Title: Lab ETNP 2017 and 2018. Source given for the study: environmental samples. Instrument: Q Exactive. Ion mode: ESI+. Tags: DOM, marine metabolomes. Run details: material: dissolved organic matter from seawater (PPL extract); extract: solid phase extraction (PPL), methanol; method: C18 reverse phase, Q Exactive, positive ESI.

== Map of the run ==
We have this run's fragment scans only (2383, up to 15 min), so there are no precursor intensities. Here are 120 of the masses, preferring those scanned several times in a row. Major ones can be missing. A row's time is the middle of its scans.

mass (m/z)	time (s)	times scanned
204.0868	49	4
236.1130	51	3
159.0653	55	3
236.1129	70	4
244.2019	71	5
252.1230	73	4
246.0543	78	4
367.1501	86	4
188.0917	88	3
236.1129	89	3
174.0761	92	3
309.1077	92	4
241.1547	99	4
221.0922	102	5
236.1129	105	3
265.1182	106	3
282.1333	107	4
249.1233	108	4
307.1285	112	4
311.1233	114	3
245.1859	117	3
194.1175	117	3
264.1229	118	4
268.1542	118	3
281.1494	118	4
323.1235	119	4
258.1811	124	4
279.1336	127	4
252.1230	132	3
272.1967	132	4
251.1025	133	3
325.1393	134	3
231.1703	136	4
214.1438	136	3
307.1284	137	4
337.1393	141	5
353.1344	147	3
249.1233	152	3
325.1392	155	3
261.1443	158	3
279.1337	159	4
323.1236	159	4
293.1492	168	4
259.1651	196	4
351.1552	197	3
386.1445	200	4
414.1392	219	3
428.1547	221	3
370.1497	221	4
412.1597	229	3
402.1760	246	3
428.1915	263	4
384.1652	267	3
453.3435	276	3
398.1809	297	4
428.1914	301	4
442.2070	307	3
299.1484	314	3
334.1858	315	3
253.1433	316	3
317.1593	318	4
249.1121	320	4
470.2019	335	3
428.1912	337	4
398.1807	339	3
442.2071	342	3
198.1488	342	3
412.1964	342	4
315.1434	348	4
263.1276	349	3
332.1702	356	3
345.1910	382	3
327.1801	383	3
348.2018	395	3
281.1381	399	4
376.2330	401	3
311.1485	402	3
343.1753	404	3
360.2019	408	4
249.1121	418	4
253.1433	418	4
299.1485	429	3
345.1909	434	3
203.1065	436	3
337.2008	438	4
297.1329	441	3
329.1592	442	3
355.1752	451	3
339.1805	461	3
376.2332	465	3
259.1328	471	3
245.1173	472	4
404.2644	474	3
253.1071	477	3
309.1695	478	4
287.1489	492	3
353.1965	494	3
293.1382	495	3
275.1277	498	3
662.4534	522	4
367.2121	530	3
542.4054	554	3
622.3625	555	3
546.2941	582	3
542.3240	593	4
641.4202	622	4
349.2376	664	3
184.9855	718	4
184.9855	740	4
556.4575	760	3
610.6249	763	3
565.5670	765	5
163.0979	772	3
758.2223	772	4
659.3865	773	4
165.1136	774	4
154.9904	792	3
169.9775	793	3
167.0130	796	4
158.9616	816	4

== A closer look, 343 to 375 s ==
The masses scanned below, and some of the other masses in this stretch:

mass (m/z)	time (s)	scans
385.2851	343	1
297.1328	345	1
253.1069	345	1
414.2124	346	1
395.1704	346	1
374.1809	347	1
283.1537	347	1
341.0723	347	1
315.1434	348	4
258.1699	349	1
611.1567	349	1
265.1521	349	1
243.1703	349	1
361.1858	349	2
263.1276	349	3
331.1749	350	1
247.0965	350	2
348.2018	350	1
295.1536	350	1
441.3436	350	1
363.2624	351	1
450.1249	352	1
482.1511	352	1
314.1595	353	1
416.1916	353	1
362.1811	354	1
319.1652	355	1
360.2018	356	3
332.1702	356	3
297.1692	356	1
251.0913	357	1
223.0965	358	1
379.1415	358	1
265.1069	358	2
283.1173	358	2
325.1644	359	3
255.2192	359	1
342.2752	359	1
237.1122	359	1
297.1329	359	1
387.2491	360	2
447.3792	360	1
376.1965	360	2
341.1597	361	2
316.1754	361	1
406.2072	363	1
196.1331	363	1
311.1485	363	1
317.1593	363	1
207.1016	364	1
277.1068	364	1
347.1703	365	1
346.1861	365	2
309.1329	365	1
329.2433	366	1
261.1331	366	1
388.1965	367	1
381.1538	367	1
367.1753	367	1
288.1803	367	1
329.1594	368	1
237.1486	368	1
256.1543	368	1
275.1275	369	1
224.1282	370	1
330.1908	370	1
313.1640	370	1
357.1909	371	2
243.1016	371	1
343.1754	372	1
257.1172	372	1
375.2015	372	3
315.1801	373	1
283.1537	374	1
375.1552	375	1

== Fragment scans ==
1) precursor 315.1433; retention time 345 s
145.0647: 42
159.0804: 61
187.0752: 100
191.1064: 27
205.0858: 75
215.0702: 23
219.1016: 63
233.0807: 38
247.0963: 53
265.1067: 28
Likely formula C15H22O7 ([M+H]+, ion C15H23O7+).
Annotated peaks:
m/z 265.1067 C14H17O5+
m/z 247.0963 C14H15O4+
m/z 233.0807 C13H13O4+
m/z 219.1016 C13H15O3+
m/z 215.0702 C13H11O3+
m/z 205.0858 C12H13O3+
m/z 191.1064 C12H15O2+
m/z 187.0752 C12H11O2+
m/z 159.0804 C11H11O+
m/z 145.0647 C10H9O+

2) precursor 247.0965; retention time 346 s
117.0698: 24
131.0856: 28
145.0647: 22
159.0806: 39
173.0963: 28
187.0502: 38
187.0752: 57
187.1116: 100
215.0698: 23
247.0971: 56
Ion formula C14H15O4+; adduct and structure open.
Annotated peaks:
m/z 247.0971 precursor
m/z 215.0698 C13H11O3+ (loss of CH4O)
m/z 187.0752 C12H11O2+ (loss of C2H4O2)
m/z 173.0963 C12H13O+ (loss of C2H2O3)
m/z 159.0806 C11H11O+ (loss of C3H4O3)
m/z 145.0647 C10H9O+
m/z 131.0856 C10H11+
m/z 117.0698 C9H9+

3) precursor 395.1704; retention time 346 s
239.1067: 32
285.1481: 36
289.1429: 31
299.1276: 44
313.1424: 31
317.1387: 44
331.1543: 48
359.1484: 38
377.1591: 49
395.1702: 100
Ion formula C20H27O8+; adduct and structure open.
Annotated peaks:
m/z 395.1702 precursor
m/z 377.1591 C20H25O7+ (loss of H2O)
m/z 359.1484 C20H23O6+ (loss of 2 H2O)
m/z 331.1543 C19H23O5+ (loss of CH2O2 + H2O)
m/z 317.1387 C18H21O5+ (loss of C2H6O3)
m/z 313.1424 C19H21O4+
m/z 299.1276 C18H19O4+
m/z 289.1429 C17H21O4+
m/z 285.1481 C18H21O3+

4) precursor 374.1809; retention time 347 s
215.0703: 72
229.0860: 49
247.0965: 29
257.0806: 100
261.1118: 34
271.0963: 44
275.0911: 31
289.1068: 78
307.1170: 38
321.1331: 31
Ion formula probably C17H28NO8+.
Annotated peaks:
m/z 321.1331 C17H21O6+ (loss of 2 H2O + NH3)
m/z 307.1170 C16H19O6+
m/z 289.1068 C16H17O5+
m/z 275.0911 C15H15O5+
m/z 271.0963 C16H15O4+
m/z 261.1118 C15H17O4+
m/z 257.0806 C15H13O4+
m/z 247.0965 C14H15O4+
m/z 229.0860 C14H13O3+

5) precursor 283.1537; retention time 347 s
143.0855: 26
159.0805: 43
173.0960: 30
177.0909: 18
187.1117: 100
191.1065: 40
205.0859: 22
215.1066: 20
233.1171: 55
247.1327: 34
Ion formula C15H23O5+; adduct and structure open.
Annotated peaks:
m/z 247.1327 C15H19O3+ (loss of 2 H2O)
m/z 233.1171 C14H17O3+
m/z 215.1066 C14H15O2+
m/z 205.0859 C12H13O3+
m/z 191.1065 C12H15O2+ (loss of C3H8O3)
m/z 187.1117 C13H15O+
m/z 177.0909 C11H13O2+
m/z 173.0960 C12H13O+
m/z 143.0855 C11H11+

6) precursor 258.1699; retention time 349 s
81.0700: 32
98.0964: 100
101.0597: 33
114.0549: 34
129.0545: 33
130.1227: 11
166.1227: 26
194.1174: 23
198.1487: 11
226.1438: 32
Ion formula C13H24NO4+; adduct and structure open.
Annotated peaks:
m/z 226.1438 C12H20NO3+ (loss of CH4O)
m/z 198.1487 C11H20NO2+ (loss of C2H4O2)
m/z 194.1174 C11H16NO2+
m/z 166.1227 C10H16NO+ (loss of C3H8O3)
m/z 130.1227 C7H16NO+
m/z 129.0545 C6H9O3+
m/z 114.0549 C5H8NO2+
m/z 101.0597 C5H9O2+
m/z 98.0964 C6H12N+
m/z 81.0700 C6H9+

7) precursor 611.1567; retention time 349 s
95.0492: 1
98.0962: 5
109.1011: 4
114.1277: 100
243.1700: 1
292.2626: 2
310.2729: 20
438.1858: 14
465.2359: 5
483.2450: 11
Fragments with one fitting formula: 114.1277 C7H16N+, 98.0962 C6H12N+. Formula: undetermined. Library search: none.

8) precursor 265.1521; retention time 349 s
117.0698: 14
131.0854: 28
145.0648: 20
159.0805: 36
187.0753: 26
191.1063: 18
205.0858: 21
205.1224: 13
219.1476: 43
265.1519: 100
Ion formula C12H22N2NaO3+; adduct and structure open. This ion alone may not settle the call.
Annotated peaks:
m/z 265.1519 precursor
m/z 219.1476 C11H20N2NaO+ (loss of CH2O2)
m/z 191.1063 C12H15O2+
m/z 159.0805 C11H11O+
m/z 145.0648 C10H9O+
m/z 131.0854 C10H11+
m/z 117.0698 C9H9+

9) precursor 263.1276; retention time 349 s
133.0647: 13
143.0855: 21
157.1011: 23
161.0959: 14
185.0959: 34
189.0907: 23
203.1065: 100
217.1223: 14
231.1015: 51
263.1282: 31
Ion formula C15H19O4+; adduct and structure open.
Annotated peaks:
m/z 263.1282 precursor
m/z 231.1015 C14H15O3+ (loss of CH4O)
m/z 217.1223 C14H17O2+ (loss of CH2O2)
m/z 203.1065 C13H15O2+ (loss of C2H4O2)
m/z 189.0907 C12H13O2+ (loss of C3H6O2)
m/z 185.0959 C13H13O+ (loss of C2H6O3)
m/z 161.0959 C11H13O+
m/z 157.1011 C12H13+
m/z 143.0855 C11H11+
m/z 133.0647 C9H9O+

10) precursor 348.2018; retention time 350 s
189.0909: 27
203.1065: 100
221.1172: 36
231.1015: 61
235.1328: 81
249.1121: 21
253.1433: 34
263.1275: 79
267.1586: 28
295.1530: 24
Likely formula C16H26O7 ([M+NH4]+, ion C16H30NO7+).
Annotated peaks:
m/z 295.1530 C16H23O5+ (loss of 2 H2O + NH3)
m/z 267.1586 C15H23O4+
m/z 263.1275 C15H19O4+
m/z 253.1433 C14H21O4+
m/z 249.1121 C14H17O4+
m/z 235.1328 C14H19O3+
m/z 231.1015 C14H15O3+
m/z 221.1172 C13H17O3+
m/z 203.1065 C13H15O2+
m/z 189.0909 C12H13O2+

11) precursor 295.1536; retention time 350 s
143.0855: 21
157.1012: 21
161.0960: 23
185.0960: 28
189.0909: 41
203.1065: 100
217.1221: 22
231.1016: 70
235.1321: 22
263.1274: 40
Ion formula C16H23O5+; adduct and structure open.
Annotated peaks:
m/z 263.1274 C15H19O4+ (loss of CH4O)
m/z 235.1321 C14H19O3+ (loss of C2H4O2)
m/z 231.1016 C14H15O3+
m/z 217.1221 C14H17O2+ (loss of C2H6O3)
m/z 203.1065 C13H15O2+ (loss of C3H8O3)
m/z 189.0909 C12H13O2+
m/z 185.0960 C13H13O+
m/z 161.0960 C11H13O+
m/z 157.1012 C12H13+
m/z 143.0855 C11H11+

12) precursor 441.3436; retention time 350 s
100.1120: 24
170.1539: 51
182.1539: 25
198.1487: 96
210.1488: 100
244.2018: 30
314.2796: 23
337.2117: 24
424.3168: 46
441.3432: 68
Likely formula C23H44N4O4 ([M+H]+, ion C23H45N4O4+).
Annotated peaks:
m/z 441.3432 precursor
m/z 424.3168 C23H42N3O4+ (loss of NH3)
m/z 314.2796 C17H36N3O2+
m/z 244.2018 C12H26N3O2+
m/z 210.1488 C12H20NO2+
m/z 198.1487 C11H20NO2+
m/z 182.1539 C11H20NO+
m/z 170.1539 C10H20NO+
m/z 100.1120 C6H14N+

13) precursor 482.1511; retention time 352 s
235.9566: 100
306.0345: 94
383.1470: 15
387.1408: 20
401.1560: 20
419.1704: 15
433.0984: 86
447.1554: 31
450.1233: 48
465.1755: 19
Formula: undetermined. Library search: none.

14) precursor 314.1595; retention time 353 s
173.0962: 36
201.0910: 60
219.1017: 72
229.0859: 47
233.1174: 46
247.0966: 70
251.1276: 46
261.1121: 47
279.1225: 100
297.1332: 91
Ion formula C15H24NO6+; adduct and structure open.
Annotated peaks:
m/z 297.1332 C15H21O6+ (loss of NH3)
m/z 279.1225 C15H19O5+ (loss of H2O + NH3)
m/z 261.1121 C15H17O4+ (loss of 2 H2O + NH3)
m/z 251.1276 C14H19O4+ (loss of CH5NO2)
m/z 247.0966 C14H15O4+
m/z 233.1174 C14H17O3+
m/z 229.0859 C14H13O3+
m/z 219.1017 C13H15O3+
m/z 201.0910 C13H13O2+
m/z 173.0962 C12H13O+

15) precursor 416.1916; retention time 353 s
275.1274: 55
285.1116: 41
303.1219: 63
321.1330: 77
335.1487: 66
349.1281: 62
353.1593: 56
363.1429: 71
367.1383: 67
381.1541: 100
Likely formula C19H26O9 ([M+NH4]+, ion C19H30NO9+).
Annotated peaks:
m/z 381.1541 C19H25O8+ (loss of H2O + NH3)
m/z 367.1383 C18H23O8+
m/z 363.1429 C19H23O7+ (loss of 2 H2O + NH3)
m/z 353.1593 C18H25O7+ (loss of CH5NO2)
m/z 349.1281 C18H21O7+
m/z 335.1487 C18H23O6+
m/z 321.1330 C17H21O6+
m/z 303.1219 C17H19O5+
m/z 285.1116 C17H17O4+
m/z 275.1274 C16H19O4+

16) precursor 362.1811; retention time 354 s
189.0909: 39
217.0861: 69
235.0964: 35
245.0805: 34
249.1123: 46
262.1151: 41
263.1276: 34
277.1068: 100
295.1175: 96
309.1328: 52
Likely formula C16H24O8 ([M+NH4]+, ion C16H28NO8+).
Annotated peaks:
m/z 309.1328 C16H21O6+ (loss of 2 H2O + NH3)
m/z 295.1175 C15H19O6+
m/z 277.1068 C15H17O5+
m/z 263.1276 C15H19O4+
m/z 249.1123 C14H17O4+
m/z 245.0805 C14H13O4+
m/z 235.0964 C13H15O4+
m/z 217.0861 C13H13O3+
m/z 189.0909 C12H13O2+

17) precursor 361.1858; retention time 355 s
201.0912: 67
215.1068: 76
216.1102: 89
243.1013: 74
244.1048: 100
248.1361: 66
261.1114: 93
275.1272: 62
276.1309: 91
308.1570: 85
Likely formula C17H28O8 ([M+H]+, ion C17H29O8+). Much of the strong signal is not assigned to this ion.

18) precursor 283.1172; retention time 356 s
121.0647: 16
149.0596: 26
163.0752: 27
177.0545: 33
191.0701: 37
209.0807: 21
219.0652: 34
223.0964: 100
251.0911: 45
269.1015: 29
Ion formula C14H19O6+; adduct and structure open.
Annotated peaks:
m/z 269.1015 C13H17O6+ (loss of CH2)
m/z 251.0911 C13H15O5+ (loss of CH4O)
m/z 223.0964 C12H15O4+ (loss of C2H4O2)
m/z 219.0652 C12H11O4+
m/z 209.0807 C11H13O4+ (loss of C3H6O2)
m/z 191.0701 C11H11O3+ (loss of C3H8O3)
m/z 177.0545 C10H9O3+
m/z 163.0752 C10H11O2+
m/z 149.0596 C9H9O2+
m/z 121.0647 C8H9O+

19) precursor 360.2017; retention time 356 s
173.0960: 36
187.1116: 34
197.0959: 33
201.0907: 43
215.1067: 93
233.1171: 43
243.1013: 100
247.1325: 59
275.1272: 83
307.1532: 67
Likely formula C17H26O7 ([M+NH4]+, ion C17H30NO7+).
Annotated peaks:
m/z 307.1532 C17H23O5+ (loss of 2 H2O + NH3)
m/z 275.1272 C16H19O4+
m/z 247.1325 C15H19O3+
m/z 243.1013 C15H15O3+
m/z 233.1171 C14H17O3+
m/z 215.1067 C14H15O2+
m/z 197.0959 C14H13O+
m/z 187.1116 C13H15O+
m/z 173.0960 C12H13O+

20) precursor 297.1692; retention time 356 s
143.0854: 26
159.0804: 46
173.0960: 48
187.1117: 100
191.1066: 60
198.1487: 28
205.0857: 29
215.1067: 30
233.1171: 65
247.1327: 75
Likely formula C16H24O5 ([M+H]+, ion C16H25O5+).
Annotated peaks:
m/z 247.1327 C15H19O3+
m/z 233.1171 C14H17O3+
m/z 215.1067 C14H15O2+
m/z 191.1066 C12H15O2+
m/z 187.1117 C13H15O+
m/z 159.0804 C11H11O+
m/z 143.0854 C11H11+

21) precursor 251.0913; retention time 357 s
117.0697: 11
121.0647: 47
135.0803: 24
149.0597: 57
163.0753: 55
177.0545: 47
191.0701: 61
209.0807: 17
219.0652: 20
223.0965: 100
Ion formula C13H15O5+; adduct and structure open.
Annotated peaks:
m/z 223.0965 C12H15O4+ (loss of CO)
m/z 219.0652 C12H11O4+ (loss of CH4O)
m/z 209.0807 C11H13O4+ (loss of C2H2O)
m/z 191.0701 C11H11O3+ (loss of C2H4O2)
m/z 177.0545 C10H9O3+ (loss of C3H6O2)
m/z 163.0753 C10H11O2+ (loss of C3H4O3)
m/z 149.0597 C9H9O2+
m/z 135.0803 C9H11O+
m/z 121.0647 C8H9O+
m/z 117.0697 C9H9+

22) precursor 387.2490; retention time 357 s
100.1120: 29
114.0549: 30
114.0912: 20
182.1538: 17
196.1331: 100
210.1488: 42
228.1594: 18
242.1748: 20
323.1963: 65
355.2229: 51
Likely formula C19H34N2O6 ([M+H]+, ion C19H35N2O6+).
Annotated peaks:
m/z 355.2229 C18H31N2O5+ (loss of CH4O)
m/z 323.1963 C17H27N2O4+
m/z 242.1748 C13H24NO3+
m/z 228.1594 C12H22NO3+
m/z 210.1488 C12H20NO2+
m/z 196.1331 C11H18NO2+
m/z 182.1538 C11H20NO+
m/z 114.0912 C6H12NO+
m/z 114.0549 C5H8NO2+
m/z 100.1120 C6H14N+

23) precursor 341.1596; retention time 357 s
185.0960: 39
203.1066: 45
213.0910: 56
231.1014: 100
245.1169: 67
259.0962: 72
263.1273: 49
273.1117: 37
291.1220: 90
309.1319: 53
Likely formula C17H24O7 ([M+H]+, ion C17H25O7+).
Annotated peaks:
m/z 291.1220 C16H19O5+
m/z 273.1117 C16H17O4+
m/z 263.1273 C15H19O4+ (loss of C2H6O3)
m/z 259.0962 C15H15O4+
m/z 245.1169 C15H17O3+
m/z 231.1014 C14H15O3+
m/z 213.0910 C14H13O2+
m/z 203.1066 C13H15O2+
m/z 185.0960 C13H13O+

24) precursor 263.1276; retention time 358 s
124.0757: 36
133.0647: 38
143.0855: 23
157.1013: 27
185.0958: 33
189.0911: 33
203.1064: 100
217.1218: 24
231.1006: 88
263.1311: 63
Precursor loses CH4O to 231.1006, CH2O2 to 217.1218, C2H4O2 to 203.1064. Fragments with one fitting formula: 157.1013 C12H13+, 143.0855 C11H11+, 124.0757 C7H10NO+. Formula: undetermined. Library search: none.

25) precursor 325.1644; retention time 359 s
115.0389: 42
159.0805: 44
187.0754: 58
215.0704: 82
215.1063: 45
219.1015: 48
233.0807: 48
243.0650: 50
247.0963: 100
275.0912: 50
Likely formula C17H24O6 ([M+H]+, ion C17H25O6+).
Annotated peaks:
m/z 247.0963 C14H15O4+
m/z 219.1015 C13H15O3+
m/z 215.1063 C14H15O2+
m/z 159.0805 C11H11O+
m/z 115.0389 C5H7O3+

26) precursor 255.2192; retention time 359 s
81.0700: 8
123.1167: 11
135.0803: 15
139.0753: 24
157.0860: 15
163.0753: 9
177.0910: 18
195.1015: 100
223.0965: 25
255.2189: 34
Formula: undetermined. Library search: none.

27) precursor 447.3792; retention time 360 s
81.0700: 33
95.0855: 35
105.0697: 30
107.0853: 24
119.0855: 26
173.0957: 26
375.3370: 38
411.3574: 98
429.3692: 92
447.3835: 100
Precursor loses H2O to 429.3692, 2 H2O to 411.3574. Ranked ion formulas (unconfirmed): C24H51N2O5+ 0.70. Top candidate: [M+H]+ of C24H50N2O5. Under C24H51N2O5+: fragments: 429.3692 C24H49N2O4+, 411.3574 C24H47N2O3+, 375.3370 C24H43N2O+, 173.0957 C12H13O+, 119.0855 C9H11+, 107.0853 C8H11+, 105.0697 C8H9+, 95.0855 C7H11+, 81.0700 C6H9+. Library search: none.

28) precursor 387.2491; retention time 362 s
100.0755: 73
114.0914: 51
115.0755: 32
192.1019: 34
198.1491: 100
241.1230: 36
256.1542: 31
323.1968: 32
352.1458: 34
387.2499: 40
Likely formula C19H34N2O6 ([M+H]+, ion C19H35N2O6+). This scan alone may not settle the call.
Annotated peaks:
m/z 387.2499 precursor
m/z 323.1968 C17H27N2O4+
m/z 256.1542 C13H22NO4+
m/z 241.1230 C16H17O2+
m/z 198.1491 C11H20NO2+
m/z 192.1019 C11H14NO2+
m/z 115.0755 C6H11O2+
m/z 114.0914 C6H12NO+
m/z 100.0755 C5H10NO+

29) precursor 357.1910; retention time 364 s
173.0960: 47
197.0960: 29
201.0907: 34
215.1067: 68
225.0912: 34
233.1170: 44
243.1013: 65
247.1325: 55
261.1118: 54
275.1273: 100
Likely formula C18H28O7 ([M+H]+, ion C18H29O7+).
Annotated peaks:
m/z 275.1273 C16H19O4+
m/z 261.1118 C15H17O4+
m/z 247.1325 C15H19O3+
m/z 243.1013 C15H15O3+
m/z 225.0912 C15H13O2+
m/z 173.0960 C12H13O+

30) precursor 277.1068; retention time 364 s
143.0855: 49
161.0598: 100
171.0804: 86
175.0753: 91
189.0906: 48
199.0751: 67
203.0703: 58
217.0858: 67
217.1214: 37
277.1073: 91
Ion formula C15H17O5+; adduct and structure open.
Annotated peaks:
m/z 277.1073 precursor
m/z 217.0858 C13H13O3+ (loss of C2H4O2)
m/z 203.0703 C12H11O3+ (loss of C3H6O2)
m/z 199.0751 C13H11O2+ (loss of C2H6O3)
m/z 189.0906 C12H13O2+ (loss of C3H4O3)
m/z 175.0753 C11H11O2+
m/z 171.0804 C12H11O+
m/z 161.0598 C10H9O2+
m/z 143.0855 C11H11+

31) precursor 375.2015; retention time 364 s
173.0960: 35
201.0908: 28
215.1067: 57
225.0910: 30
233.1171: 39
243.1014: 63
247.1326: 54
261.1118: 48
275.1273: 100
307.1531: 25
Likely formula C18H30O8 ([M+H]+, ion C18H31O8+).
Annotated peaks:
m/z 307.1531 C17H23O5+
m/z 275.1273 C16H19O4+
m/z 261.1118 C15H17O4+
m/z 247.1326 C15H19O3+
m/z 243.1014 C15H15O3+
m/z 201.0908 C13H13O2+
m/z 173.0960 C12H13O+

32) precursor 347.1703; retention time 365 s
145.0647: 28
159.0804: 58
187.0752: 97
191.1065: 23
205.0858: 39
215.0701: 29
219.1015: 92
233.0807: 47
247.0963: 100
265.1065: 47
Likely formula C16H26O8 ([M+H]+, ion C16H27O8+).
Annotated peaks:
m/z 265.1065 C14H17O5+
m/z 247.0963 C14H15O4+
m/z 233.0807 C13H13O4+
m/z 219.1015 C13H15O3+
m/z 215.0701 C13H11O3+
m/z 187.0752 C12H11O2+
m/z 159.0804 C11H11O+
m/z 145.0647 C10H9O+

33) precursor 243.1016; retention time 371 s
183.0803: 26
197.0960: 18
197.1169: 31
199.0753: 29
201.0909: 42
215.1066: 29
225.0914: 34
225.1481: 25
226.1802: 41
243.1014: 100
Ion formula C15H15O3+; adduct and structure open.
Chance of each structure:
isosecotanapartholide, C=C1C(=O)OC(C2=C(C)C(O)CC2=O)C1CCC(C)=O as [M+H-2H2O]+, p=7%
CC12C=C(CCC(=O)O)C(C)(OO1)c1ccccc12 as [M+H-H2O]+, p=3%
none of these, p=90%
Annotated peaks:
m/z 243.1014 precursor
m/z 225.0914 C15H13O2+ (loss of H2O)
m/z 215.1066 C14H15O2+ (loss of CO)
m/z 201.0909 C13H13O2+ (loss of C2H2O)
m/z 199.0753 C13H11O2+ (loss of C2H4O)
m/z 197.0960 C14H13O+ (loss of CH2O2)
m/z 183.0803 C13H11O+ (loss of C2H4O2)

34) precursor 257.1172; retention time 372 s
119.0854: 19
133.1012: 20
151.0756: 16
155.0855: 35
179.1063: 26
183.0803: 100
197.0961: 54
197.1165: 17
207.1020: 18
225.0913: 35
Precursor loses CH4O to 225.0913, C2H4O2 to 197.0961. Fragments with one fitting formula: 155.0855 C12H11+, 151.0756 C9H11O2+, 133.1012 C10H13+, 119.0854 C9H11+. Formula: undetermined. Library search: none.

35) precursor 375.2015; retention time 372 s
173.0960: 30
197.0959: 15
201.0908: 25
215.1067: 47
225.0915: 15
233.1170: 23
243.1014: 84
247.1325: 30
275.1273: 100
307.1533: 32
Likely formula C18H30O8 ([M+H]+, ion C18H31O8+).
Annotated peaks:
m/z 307.1533 C17H23O5+
m/z 275.1273 C16H19O4+
m/z 247.1325 C15H19O3+
m/z 243.1014 C15H15O3+
m/z 201.0908 C13H13O2+
m/z 197.0959 C14H13O+
m/z 173.0960 C12H13O+

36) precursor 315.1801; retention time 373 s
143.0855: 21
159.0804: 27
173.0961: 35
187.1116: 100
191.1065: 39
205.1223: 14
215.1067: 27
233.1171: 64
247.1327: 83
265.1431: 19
Ion formula C16H27O6+; adduct and structure open.
Annotated peaks:
m/z 265.1431 C15H21O4+
m/z 247.1327 C15H19O3+
m/z 233.1171 C14H17O3+
m/z 215.1067 C14H15O2+
m/z 205.1223 C13H17O2+
m/z 187.1116 C13H15O+
m/z 173.0961 C12H13O+
m/z 159.0804 C11H11O+
m/z 143.0855 C11H11+

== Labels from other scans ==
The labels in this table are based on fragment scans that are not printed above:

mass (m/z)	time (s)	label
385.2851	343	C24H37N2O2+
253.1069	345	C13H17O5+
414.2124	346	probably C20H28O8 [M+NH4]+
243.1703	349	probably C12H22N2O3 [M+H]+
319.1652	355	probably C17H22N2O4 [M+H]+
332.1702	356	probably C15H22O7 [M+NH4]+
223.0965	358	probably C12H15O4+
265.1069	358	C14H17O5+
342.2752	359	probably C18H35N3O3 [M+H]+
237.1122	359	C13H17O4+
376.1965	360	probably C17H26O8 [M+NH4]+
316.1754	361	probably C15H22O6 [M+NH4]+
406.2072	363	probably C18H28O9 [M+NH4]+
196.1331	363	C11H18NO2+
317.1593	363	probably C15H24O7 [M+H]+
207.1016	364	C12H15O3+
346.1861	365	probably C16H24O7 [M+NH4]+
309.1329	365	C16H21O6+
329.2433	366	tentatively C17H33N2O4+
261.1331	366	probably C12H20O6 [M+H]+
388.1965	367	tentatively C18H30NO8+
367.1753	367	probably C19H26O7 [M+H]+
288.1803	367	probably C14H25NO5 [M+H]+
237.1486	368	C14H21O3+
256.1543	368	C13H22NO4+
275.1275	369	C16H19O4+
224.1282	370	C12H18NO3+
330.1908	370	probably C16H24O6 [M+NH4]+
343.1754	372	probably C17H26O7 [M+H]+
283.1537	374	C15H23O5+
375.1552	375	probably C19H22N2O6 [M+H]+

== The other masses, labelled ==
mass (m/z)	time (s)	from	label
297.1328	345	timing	probably [M+H-H2O]+ of the molecule that gives 315.1434 (C15H22O7)
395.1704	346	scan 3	C20H27O8+
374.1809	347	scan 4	tentatively C17H28NO8+
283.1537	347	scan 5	C15H23O5+
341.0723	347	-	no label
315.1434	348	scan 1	probably C15H22O7 [M+H]+
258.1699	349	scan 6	C13H24NO4+
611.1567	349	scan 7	no label
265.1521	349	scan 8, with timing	probably [M+Na]+ of the molecule that gives 243.1703 (C12H22N2O3)
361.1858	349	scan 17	probably C17H28O8 [M+H]+ (the spectrum may be mixed)
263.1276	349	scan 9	C15H19O4+
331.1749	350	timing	probably [M+H]+ of the molecule that gives 348.2018 (C16H26O7)
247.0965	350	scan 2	C14H15O4+
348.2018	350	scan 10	probably C16H26O7 [M+NH4]+
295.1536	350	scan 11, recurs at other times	C16H23O5+ (perhaps background, or a peak's tail)
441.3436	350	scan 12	probably C23H44N4O4 [M+H]+
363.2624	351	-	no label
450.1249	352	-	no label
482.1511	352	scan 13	no label
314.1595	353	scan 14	C15H24NO6+
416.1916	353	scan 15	probably C19H26O9 [M+NH4]+
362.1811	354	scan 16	probably C16H24O8 [M+NH4]+
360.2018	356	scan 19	probably C17H26O7 [M+NH4]+
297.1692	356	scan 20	probably C16H24O5 [M+H]+
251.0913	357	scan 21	C13H15O5+
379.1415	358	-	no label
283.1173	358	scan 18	C14H19O6+
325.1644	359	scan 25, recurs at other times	probably C17H24O6 [M+H]+ (perhaps background, or a peak's tail)
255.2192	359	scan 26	no label
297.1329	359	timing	probably [M+H-H2O]+ of the molecule that gives 332.1702 (C15H22O7)
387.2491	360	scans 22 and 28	probably C19H34N2O6 [M+H]+
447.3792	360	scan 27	no label
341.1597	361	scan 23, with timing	probably [M+H-H2O]+ of the molecule that gives 376.1965 (C17H26O8)
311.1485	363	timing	probably [M+H-H2O]+ of the molecule that gives 346.1861 (C16H24O7)
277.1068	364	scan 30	C15H17O5+
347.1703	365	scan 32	probably C16H26O8 [M+H]+
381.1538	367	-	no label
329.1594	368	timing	probably [M+H]+ of the molecule that gives 346.1861 (C16H24O7)
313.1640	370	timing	probably [M+H]+ of the molecule that gives 330.1908 (C16H24O6)
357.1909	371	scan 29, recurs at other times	probably C18H28O7 [M+H]+ (perhaps background, or a peak's tail)
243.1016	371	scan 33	C15H15O3+
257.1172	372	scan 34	no label
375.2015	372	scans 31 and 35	probably C18H30O8 [M+H]+
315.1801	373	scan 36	C16H27O6+

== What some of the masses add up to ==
- At 348 s, 2 masses probably come from one molecule, C15H22O7: 315.1434 [M+H]+ and 297.1328 [M+H-H2O]+.
- At 349 s, 2 masses probably come from one molecule, C12H22N2O3: 243.1703 [M+H]+ and 265.1521 [M+Na]+.
- At 350 s, 2 masses probably come from one molecule, C16H26O7: 348.2018 [M+NH4]+ and 331.1749 [M+H]+.
- At 356 s, 2 masses probably come from one molecule, C15H22O7: 332.1702 [M+NH4]+ and 297.1329 [M+H-H2O]+.
- At 360 s, 2 masses probably come from one molecule, C17H26O8: 376.1965 [M+NH4]+ and 341.1597 [M+H-H2O]+.
- At 365 s, 3 masses probably come from one molecule, C16H24O7: 346.1861 [M+NH4]+, 329.1594 [M+H]+ and 311.1485 [M+H-H2O]+.
- At 370 s, 2 masses probably come from one molecule, C16H24O6: 330.1908 [M+NH4]+ and 313.1640 [M+H]+.